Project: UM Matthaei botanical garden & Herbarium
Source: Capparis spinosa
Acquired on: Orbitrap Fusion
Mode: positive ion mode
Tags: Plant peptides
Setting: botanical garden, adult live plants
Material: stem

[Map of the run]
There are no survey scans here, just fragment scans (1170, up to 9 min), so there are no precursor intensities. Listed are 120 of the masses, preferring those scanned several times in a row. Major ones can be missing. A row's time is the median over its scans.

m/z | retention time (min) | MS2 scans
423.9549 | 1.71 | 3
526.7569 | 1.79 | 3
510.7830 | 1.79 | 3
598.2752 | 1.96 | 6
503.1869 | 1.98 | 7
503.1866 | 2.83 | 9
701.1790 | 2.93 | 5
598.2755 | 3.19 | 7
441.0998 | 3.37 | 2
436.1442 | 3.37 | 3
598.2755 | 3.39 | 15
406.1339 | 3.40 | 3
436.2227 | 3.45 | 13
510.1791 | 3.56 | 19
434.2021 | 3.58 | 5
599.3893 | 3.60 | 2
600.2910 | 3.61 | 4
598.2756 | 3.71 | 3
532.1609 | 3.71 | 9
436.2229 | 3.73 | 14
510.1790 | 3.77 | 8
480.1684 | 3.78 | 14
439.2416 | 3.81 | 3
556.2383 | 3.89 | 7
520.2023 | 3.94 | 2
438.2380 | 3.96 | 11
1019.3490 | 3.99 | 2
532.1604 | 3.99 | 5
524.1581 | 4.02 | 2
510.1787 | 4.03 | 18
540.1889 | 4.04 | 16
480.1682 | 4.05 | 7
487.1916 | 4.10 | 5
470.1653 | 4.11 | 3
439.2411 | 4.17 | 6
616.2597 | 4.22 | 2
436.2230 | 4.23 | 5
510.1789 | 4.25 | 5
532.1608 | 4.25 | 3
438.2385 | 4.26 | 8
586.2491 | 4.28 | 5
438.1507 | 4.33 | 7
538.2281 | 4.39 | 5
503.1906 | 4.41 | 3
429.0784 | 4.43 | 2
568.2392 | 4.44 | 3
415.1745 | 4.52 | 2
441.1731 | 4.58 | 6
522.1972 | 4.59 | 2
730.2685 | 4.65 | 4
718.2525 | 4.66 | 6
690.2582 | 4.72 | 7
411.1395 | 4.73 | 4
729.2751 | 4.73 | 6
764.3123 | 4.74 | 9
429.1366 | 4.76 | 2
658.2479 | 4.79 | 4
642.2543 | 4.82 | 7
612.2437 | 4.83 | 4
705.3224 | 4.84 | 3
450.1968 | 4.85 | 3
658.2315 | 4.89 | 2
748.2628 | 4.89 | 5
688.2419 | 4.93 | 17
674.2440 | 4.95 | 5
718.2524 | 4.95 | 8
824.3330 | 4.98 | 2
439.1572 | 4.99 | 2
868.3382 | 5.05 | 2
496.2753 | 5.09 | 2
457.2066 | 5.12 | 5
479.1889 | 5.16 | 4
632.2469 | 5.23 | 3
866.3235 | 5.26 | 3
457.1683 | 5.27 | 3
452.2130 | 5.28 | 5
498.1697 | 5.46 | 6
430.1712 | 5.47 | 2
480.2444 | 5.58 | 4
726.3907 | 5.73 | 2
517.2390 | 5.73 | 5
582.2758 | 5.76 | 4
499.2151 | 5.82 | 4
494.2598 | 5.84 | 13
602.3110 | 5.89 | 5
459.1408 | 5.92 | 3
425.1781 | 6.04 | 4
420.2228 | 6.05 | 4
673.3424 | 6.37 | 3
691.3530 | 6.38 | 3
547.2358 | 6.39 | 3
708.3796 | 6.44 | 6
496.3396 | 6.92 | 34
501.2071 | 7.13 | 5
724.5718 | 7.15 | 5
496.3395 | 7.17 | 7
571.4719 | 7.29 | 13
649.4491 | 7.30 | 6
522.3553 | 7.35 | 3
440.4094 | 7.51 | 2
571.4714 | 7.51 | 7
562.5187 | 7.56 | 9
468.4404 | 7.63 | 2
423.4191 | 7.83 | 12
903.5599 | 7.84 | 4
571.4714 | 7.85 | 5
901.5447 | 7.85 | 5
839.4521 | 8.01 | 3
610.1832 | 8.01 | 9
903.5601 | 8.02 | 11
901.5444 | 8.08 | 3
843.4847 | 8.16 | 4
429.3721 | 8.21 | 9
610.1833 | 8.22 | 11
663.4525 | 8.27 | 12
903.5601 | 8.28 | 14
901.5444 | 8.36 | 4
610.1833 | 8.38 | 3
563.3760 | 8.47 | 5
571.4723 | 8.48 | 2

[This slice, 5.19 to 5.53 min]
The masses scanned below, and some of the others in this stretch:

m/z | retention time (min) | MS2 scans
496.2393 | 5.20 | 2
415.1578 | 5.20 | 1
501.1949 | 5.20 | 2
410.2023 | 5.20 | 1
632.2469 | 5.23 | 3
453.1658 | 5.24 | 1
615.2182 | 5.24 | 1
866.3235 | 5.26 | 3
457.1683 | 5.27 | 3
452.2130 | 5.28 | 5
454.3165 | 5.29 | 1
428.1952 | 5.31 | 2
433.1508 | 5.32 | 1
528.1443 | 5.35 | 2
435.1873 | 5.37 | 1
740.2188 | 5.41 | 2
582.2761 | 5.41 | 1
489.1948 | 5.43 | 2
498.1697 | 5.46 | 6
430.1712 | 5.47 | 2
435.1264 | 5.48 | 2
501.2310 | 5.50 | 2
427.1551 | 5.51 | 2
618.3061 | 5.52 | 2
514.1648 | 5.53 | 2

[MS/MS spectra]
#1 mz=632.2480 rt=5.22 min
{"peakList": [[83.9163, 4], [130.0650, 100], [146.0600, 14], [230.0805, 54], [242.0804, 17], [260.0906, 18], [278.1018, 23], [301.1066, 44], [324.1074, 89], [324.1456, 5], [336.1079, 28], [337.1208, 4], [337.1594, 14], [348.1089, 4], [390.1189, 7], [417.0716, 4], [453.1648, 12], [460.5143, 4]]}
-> Best ion formula, uncertain: C35H38NO10+. Another ion of the same compound would help confirm this. Estimated probability 0.65.
Annotated peaks:
- 390.1189 C19H20NO8+
- 348.1089 C17H18NO7+
- 337.1594 C25H21O+
- 337.1208 C24H17O2+
- 336.1079 C16H18NO7+
- 324.1074 C15H18NO7+
- 301.1066 C17H17O5+
- 278.1018 C14H16NO5+
- 260.0906 C14H14NO4+
- 242.0804 C14H12NO3+
- 230.0805 C13H12NO3+
- 146.0600 C9H8NO+
- 130.0650 C9H8N+

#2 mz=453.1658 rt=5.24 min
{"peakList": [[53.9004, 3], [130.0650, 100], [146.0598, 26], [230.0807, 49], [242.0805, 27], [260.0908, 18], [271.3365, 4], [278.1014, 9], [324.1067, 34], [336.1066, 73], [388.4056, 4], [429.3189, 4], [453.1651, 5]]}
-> Formula candidates: C24H25N2O7+ 0.57. The first would be C24H24N2O7 as [M+H]+. If C24H25N2O7+: assigned product ions: 336.1066 C16H18NO7+, 324.1067 C15H18NO7+, 278.1014 C14H16NO5+, 260.0908 C14H14NO4+, 242.0805 C14H12NO3+, 230.0807 C13H12NO3+, 146.0598 C9H8NO+, 130.0650 C9H8N+.

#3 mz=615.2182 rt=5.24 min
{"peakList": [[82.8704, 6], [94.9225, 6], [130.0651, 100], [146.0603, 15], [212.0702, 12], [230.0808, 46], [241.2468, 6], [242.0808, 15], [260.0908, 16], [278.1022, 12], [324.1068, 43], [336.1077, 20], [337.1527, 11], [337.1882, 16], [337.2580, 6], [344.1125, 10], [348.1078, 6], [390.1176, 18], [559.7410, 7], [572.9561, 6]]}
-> Formula candidates: C30H35N2O12+ 0.10. Small ions: 130.0651 C9H8N+.

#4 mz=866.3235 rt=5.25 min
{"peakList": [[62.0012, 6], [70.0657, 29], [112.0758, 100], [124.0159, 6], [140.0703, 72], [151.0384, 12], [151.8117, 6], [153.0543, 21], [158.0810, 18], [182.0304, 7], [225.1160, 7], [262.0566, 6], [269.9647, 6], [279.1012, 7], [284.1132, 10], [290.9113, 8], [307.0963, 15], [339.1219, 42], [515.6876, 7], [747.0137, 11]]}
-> Small ions: 158.0810 C7H12NO3+, 112.0758 C6H10NO+, 70.0657 C4H8N+.

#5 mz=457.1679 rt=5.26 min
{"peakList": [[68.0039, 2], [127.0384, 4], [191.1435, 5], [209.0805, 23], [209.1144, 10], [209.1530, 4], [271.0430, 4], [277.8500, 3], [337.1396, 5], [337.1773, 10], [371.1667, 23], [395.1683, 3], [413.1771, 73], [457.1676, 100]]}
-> Likely formula C19H30O11 ([M+Na]+, ion C19H30NaO11+). Estimated probability 0.88.
Annotated peaks:
- 457.1676 precursor
- 413.1771 C18H30NaO9+ (loss of CO2)
- 371.1667 C16H28NaO8+ (loss of C3H2O3)
- 271.0430 C9H12NaO8+
- 209.1530 C13H21O2+
- 209.1144 C10H18NaO3+
- 209.0805 C11H13O4+
- 191.1435 C13H19O+
- 127.0384 C6H7O3+

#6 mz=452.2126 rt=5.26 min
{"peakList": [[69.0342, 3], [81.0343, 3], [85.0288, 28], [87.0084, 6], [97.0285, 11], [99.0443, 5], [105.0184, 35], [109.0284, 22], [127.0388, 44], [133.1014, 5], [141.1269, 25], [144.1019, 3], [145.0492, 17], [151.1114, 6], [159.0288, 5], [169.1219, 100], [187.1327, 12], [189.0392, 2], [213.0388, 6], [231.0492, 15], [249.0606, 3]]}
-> Elutes with scan 5, and the two masses fit one molecule, C19H30O11, as [M+Na]+ there and [M+NH4]+ here. The ion is then C19H34NO11+.
Annotated peaks:
- 231.0492 C9H11O7+
- 213.0388 C9H9O6+
- 187.1327 C10H19O3+
- 169.1219 C10H17O2+
- 159.0288 C6H7O5+
- 151.1114 C10H15O+
- 145.0492 C6H9O4+
- 141.1269 C9H17O+
- 133.1014 C10H13+
- 127.0388 C6H7O3+
- 109.0284 C6H5O2+
- 105.0184 C3H5O4+
- 99.0443 C5H7O2+
- 97.0285 C5H5O2+
- 87.0084 C3H3O3+
- 85.0288 C4H5O2+

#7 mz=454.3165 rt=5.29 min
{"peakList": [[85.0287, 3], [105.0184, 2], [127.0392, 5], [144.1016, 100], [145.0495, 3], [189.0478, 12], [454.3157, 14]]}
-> Best ion formula, uncertain: C25H44NO6+. Estimated probability 0.74.
Annotated peaks:
- 454.3157 precursor
- 144.1016 C7H14NO2+
- 127.0392 C6H7O3+

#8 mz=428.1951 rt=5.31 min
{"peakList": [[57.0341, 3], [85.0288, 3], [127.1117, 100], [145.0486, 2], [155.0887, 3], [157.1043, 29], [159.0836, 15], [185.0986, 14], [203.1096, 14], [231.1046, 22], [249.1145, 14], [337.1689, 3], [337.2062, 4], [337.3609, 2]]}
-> Formula candidates: C17H34NO9S+ 0.26. Small ions: 127.1117 C8H15O+.

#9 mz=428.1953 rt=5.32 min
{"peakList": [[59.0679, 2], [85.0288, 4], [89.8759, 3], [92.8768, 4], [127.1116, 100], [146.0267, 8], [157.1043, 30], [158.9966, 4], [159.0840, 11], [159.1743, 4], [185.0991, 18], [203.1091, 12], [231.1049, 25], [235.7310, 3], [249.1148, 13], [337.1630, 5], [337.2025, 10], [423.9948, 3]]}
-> Formula candidates: C17H34NO9S+ 0.24. Small ions: 127.1116 C8H15O+.

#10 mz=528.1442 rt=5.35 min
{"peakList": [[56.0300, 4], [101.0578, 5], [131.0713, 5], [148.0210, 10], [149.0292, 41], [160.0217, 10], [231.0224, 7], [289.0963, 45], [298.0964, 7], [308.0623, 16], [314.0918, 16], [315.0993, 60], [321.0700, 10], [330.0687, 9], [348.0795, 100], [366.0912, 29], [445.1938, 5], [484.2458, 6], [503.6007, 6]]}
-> Mass differences fit C6H10O5 to 366.0912, C6H12O6 to 348.0795.

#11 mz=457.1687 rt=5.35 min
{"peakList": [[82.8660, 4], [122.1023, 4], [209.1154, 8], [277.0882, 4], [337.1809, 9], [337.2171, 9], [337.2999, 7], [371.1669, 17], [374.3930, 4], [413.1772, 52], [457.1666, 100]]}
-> Likely formula C19H30O11 ([M+Na]+, ion C19H30NaO11+). Estimated probability 0.88.
Annotated peaks:
- 457.1666 precursor
- 413.1772 C18H30NaO9+ (loss of CO2)
- 371.1669 C16H28NaO8+ (loss of C3H2O3)
- 277.0882 C9H18NaO8+
- 209.1154 C10H18NaO3+

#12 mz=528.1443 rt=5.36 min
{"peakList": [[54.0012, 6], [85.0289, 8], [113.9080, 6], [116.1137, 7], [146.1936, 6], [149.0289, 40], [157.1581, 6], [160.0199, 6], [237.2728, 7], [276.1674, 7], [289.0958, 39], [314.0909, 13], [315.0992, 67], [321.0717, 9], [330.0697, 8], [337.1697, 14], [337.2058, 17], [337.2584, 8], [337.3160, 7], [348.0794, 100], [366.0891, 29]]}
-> Mass differences fit C6H10O5 to 366.0891, C6H12O6 to 348.0794. Small ions: 85.0289 C4H5O2+.

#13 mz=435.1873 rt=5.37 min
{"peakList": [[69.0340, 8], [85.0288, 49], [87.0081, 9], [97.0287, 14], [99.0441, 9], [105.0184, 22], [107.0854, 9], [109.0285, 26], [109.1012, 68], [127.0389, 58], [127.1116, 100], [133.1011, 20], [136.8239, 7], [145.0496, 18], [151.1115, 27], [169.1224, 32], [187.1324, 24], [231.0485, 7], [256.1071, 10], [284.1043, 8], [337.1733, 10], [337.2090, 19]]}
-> The ion is C19H31O11+. Estimated probability 0.93.
Annotated peaks:
- 231.0485 C9H11O7+
- 187.1324 C10H19O3+
- 169.1224 C10H17O2+
- 151.1115 C10H15O+
- 145.0496 C6H9O4+
- 133.1011 C10H13+
- 127.1116 C8H15O+
- 127.0389 C6H7O3+
- 109.1012 C8H13+
- 109.0285 C6H5O2+
- 107.0854 C8H11+
- 105.0184 C3H5O4+
- 99.0441 C5H7O2+
- 97.0287 C5H5O2+
- 87.0081 C3H3O3+
- 85.0288 C4H5O2+
- 69.0340 C4H5O+

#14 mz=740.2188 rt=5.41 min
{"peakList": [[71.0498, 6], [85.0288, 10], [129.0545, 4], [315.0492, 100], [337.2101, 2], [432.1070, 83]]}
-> Formula candidates: C36H38NO16+ 0.57. The first would be C36H34O16 as [M+NH4]+. If C36H38NO16+: fragment formulas: 432.1070 C24H18NO7+, 315.0492 C16H11O7+, 85.0288 C4H5O2+, 71.0498 C4H7O+.

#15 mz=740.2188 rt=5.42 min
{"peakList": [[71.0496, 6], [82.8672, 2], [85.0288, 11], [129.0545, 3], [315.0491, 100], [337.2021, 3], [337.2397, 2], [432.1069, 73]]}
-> Formula candidates: C36H38NO16+ 0.68. The first would be C36H34O16 as [M+NH4]+. If C36H38NO16+: fragment formulas: 432.1069 C24H18NO7+, 315.0491 C16H11O7+, 85.0288 C4H5O2+, 71.0496 C4H7O+.

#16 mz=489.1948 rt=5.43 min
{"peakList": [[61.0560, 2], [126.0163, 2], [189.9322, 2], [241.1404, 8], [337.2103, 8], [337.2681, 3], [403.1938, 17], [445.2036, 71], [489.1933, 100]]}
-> Mass differences fit CO2 to 445.2036, C3H2O3 to 403.1938.

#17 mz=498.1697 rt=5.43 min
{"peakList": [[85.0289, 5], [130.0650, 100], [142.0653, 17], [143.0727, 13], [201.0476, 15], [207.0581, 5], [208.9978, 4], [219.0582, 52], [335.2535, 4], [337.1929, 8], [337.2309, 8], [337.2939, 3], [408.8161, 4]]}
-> Likely formula C25H27N3O6S ([M+H]+, ion C25H28N3O6S+). Estimated probability 0.77.
Annotated peaks:
- 219.0582 C11H11N2OS+
- 207.0581 C10H11N2OS+
- 201.0476 C11H9N2S+
- 143.0727 C10H9N+•
- 142.0653 C10H8N+
- 130.0650 C9H8N+
- 85.0289 C4H5O2+

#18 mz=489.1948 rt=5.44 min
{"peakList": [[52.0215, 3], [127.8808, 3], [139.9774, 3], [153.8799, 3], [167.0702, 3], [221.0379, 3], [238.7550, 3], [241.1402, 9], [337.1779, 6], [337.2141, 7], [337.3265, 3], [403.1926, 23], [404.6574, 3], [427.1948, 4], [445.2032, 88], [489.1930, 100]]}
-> Mass differences fit CO2 to 445.2032, C3H2O3 to 403.1926.

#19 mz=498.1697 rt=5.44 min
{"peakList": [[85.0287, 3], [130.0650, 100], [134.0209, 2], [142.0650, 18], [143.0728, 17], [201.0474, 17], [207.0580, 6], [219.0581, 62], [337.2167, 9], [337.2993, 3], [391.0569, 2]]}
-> Likely formula C25H27N3O6S ([M+H]+, ion C25H28N3O6S+). Estimated probability 0.77.
Annotated peaks:
- 219.0581 C11H11N2OS+
- 207.0580 C10H11N2OS+
- 201.0474 C11H9N2S+
- 143.0728 C10H9N+•
- 142.0650 C10H8N+
- 130.0650 C9H8N+

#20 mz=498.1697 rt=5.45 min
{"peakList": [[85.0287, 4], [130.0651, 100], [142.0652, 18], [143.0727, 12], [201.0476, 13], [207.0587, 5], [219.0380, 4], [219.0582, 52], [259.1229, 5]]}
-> Best ion formula, uncertain: C25H28N3O6S+. Estimated probability 0.77.
Annotated peaks:
- 259.1229 C18H15N2+
- 219.0582 C11H11N2OS+
- 207.0587 C10H11N2OS+
- 201.0476 C11H9N2S+
- 143.0727 C10H9N+•
- 142.0652 C10H8N+
- 130.0651 C9H8N+
- 85.0287 C4H5O2+

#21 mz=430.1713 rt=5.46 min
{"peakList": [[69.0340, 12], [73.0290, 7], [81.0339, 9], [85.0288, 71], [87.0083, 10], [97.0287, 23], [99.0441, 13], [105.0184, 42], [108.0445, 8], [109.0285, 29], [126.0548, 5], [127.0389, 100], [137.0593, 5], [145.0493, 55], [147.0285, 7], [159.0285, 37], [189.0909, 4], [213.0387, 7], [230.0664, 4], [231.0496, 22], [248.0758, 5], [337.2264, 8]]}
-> [M+NH4]+ of C19H24O10; a weak lead is C=CCc1ccc(OC2OC(COC(=O)CC(=O)O)C(O)C(O)C2O)c(OC)c1 or something close to it. Estimated probability 0.50.
Annotated peaks:
- 248.0758 C9H14NO7+
- 231.0496 C9H11O7+
- 230.0664 C9H12NO6+
- 213.0387 C9H9O6+
- 189.0909 C12H13O2+
- 159.0285 C6H7O5+
- 147.0285 C5H7O5+
- 145.0493 C6H9O4+
- 137.0593 C8H9O2+
- 127.0389 C6H7O3+
- 109.0285 C6H5O2+
- 105.0184 C3H5O4+
- 99.0441 C5H7O2+
- 97.0287 C5H5O2+
- 87.0083 C3H3O3+
- 85.0288 C4H5O2+
- 81.0339 C5H5O+
- 73.0290 C3H5O2+
- 69.0340 C4H5O+
Chance of each structure for C19H24O10 [M+NH4]+:
- C=CCc1ccc(OC2OC(COC(=O)CC(=O)O)C(O)C(O)C2O)c(OC)c1 26%
- none of these 74%

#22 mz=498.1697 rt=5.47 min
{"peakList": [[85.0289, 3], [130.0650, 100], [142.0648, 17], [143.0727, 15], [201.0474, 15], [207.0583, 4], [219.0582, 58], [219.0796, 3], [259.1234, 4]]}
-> Best ion formula, uncertain: C25H28N3O6S+. Estimated probability 0.77.
Annotated peaks:
- 219.0582 C11H11N2OS+
- 207.0583 C10H11N2OS+
- 201.0474 C11H9N2S+
- 143.0727 C10H9N+•
- 142.0648 C10H8N+
- 130.0650 C9H8N+

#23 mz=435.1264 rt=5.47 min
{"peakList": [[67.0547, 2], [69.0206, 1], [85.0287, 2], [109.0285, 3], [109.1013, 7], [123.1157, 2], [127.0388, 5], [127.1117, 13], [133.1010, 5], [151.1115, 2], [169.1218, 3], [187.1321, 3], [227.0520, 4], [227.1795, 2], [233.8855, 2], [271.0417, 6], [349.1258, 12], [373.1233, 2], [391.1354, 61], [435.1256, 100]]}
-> Appears at about the same time as scan 21, and together they fit one molecule, C19H24O10, as [M+NH4]+ there and [M+Na]+ here. So this ion is probably C19H24NaO10+.
Annotated peaks:
- 435.1256 precursor
- 391.1354 C18H24NaO8+ (loss of CO2)
- 349.1258 C16H22NaO7+ (loss of C3H2O3)
- 271.0417 C9H12NaO8+
- 227.0520 C8H12NaO6+
- 187.1321 C10H19O3+
- 169.1218 C10H17O2+
- 133.1010 C10H13+
- 127.1117 C8H15O+
- 127.0388 C6H7O3+
- 109.1013 C8H13+
- 109.0285 C6H5O2+
Chance of each structure for C19H24O10 [M+Na]+:
- C=CCc1ccc(OC2OC(COC(=O)CC(=O)O)C(O)C(O)C2O)c(OC)c1 45%
- none of these 55%

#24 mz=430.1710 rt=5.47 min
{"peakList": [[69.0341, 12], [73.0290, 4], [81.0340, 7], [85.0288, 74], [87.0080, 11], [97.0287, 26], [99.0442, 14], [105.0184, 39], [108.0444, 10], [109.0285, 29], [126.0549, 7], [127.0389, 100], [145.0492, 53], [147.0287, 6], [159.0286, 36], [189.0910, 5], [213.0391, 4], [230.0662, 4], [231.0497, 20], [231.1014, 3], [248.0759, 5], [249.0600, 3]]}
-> [M+NH4]+ of C19H24O10; a weak lead is C=CCc1ccc(OC2OC(COC(=O)CC(=O)O)C(O)C(O)C2O)c(OC)c1 or something close to it. Estimated probability 0.50.
Annotated peaks:
- 248.0759 C9H14NO7+
- 231.0497 C9H11O7+
- 230.0662 C9H12NO6+
- 189.0910 C12H13O2+
- 159.0286 C6H7O5+
- 147.0287 C5H7O5+
- 145.0492 C6H9O4+
- 127.0389 C6H7O3+
- 109.0285 C6H5O2+
- 105.0184 C3H5O4+
- 99.0442 C5H7O2+
- 97.0287 C5H5O2+
- 87.0080 C3H3O3+
- 85.0288 C4H5O2+
- 81.0340 C5H5O+
- 73.0290 C3H5O2+
- 69.0341 C4H5O+
Chance of each structure for C19H24O10 [M+NH4]+:
- C=CCc1ccc(OC2OC(COC(=O)CC(=O)O)C(O)C(O)C2O)c(OC)c1 26%
- none of these 74%

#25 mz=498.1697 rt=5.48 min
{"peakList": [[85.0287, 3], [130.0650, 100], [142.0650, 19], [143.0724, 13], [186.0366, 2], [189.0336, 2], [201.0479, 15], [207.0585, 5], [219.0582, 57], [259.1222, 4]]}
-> Best ion formula, uncertain: C25H28N3O6S+. Estimated probability 0.77.
Annotated peaks:
- 259.1222 C18H15N2+
- 219.0582 C11H11N2OS+
- 207.0585 C10H11N2OS+
- 201.0479 C11H9N2S+
- 143.0724 C10H9N+•
- 142.0650 C10H8N+
- 130.0650 C9H8N+

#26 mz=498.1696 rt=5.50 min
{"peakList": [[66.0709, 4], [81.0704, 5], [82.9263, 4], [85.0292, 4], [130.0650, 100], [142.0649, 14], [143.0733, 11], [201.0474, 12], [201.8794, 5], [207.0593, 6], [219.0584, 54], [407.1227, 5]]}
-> Likely formula C25H27N3O6S ([M+H]+, ion C25H28N3O6S+). Estimated probability 0.77.
Annotated peaks:
- 407.1227 C22H19N2O6+ (loss of C3H9NS)
- 219.0584 C11H11N2OS+
- 207.0593 C10H11N2OS+
- 201.0474 C11H9N2S+
- 143.0733 C10H9N+•
- 142.0649 C10H8N+
- 130.0650 C9H8N+
- 85.0292 C4H5O2+
- 81.0704 C6H9+

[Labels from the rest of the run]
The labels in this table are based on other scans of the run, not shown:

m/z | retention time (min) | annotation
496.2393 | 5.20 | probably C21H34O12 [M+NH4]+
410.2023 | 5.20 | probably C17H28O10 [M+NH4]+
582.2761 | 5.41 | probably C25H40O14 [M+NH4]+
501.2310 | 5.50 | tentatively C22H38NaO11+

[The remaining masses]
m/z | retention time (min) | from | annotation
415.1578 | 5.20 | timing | probably [M+Na]+ of the molecule that gives 410.2023 (C17H28O10)
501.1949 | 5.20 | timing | probably [M+Na]+ of the molecule that gives 496.2393 (C21H34O12)
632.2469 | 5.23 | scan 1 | tentatively C35H38NO10+
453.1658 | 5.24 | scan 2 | unassigned
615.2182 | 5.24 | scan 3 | unassigned
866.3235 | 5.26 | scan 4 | unassigned
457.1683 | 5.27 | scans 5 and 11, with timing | probably [M+Na]+ of the molecule that gives 452.2130 (C19H30O11)
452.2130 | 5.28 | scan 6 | probably C19H30O11 [M+NH4]+
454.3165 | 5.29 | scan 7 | tentatively C25H44NO6+
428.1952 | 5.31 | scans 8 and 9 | unassigned
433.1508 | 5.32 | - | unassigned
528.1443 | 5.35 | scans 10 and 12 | unassigned
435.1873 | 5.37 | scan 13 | C19H31O11+
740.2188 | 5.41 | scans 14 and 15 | unassigned
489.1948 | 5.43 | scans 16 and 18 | unassigned
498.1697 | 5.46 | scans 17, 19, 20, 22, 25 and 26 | probably C25H27N3O6S [M+H]+
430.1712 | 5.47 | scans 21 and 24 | tentatively C=CCc1ccc(OC2OC(COC(=O)CC(=O)O)C(O)C(O)C2O)c(OC)c1 or an isomer, C19H24O10 [M+NH4]+
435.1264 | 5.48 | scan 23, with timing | probably [M+Na]+ of the molecule that gives 430.1712 (C19H24O10)
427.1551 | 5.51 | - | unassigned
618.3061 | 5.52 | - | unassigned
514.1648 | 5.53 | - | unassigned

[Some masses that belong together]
- At 5.20 min, 2 masses probably come from one molecule, C21H34O12: 496.2393 [M+NH4]+ and 501.1949 [M+Na]+.
- At 5.20 min, 2 masses probably come from one molecule, C17H28O10: 410.2023 [M+NH4]+ and 415.1578 [M+Na]+.
- At 5.28 min, 2 masses probably come from one molecule, C19H30O11: 452.2130 [M+NH4]+ and 457.1683 [M+Na]+.
- At 5.47 min, 2 masses probably come from one molecule, tentatively C=CCc1ccc(OC2OC(COC(=O)CC(=O)O)C(O)C(O)C2O)c(OC)c1 or an isomer (C19H24O10): 430.1712 [M+NH4]+ and 435.1264 [M+Na]+.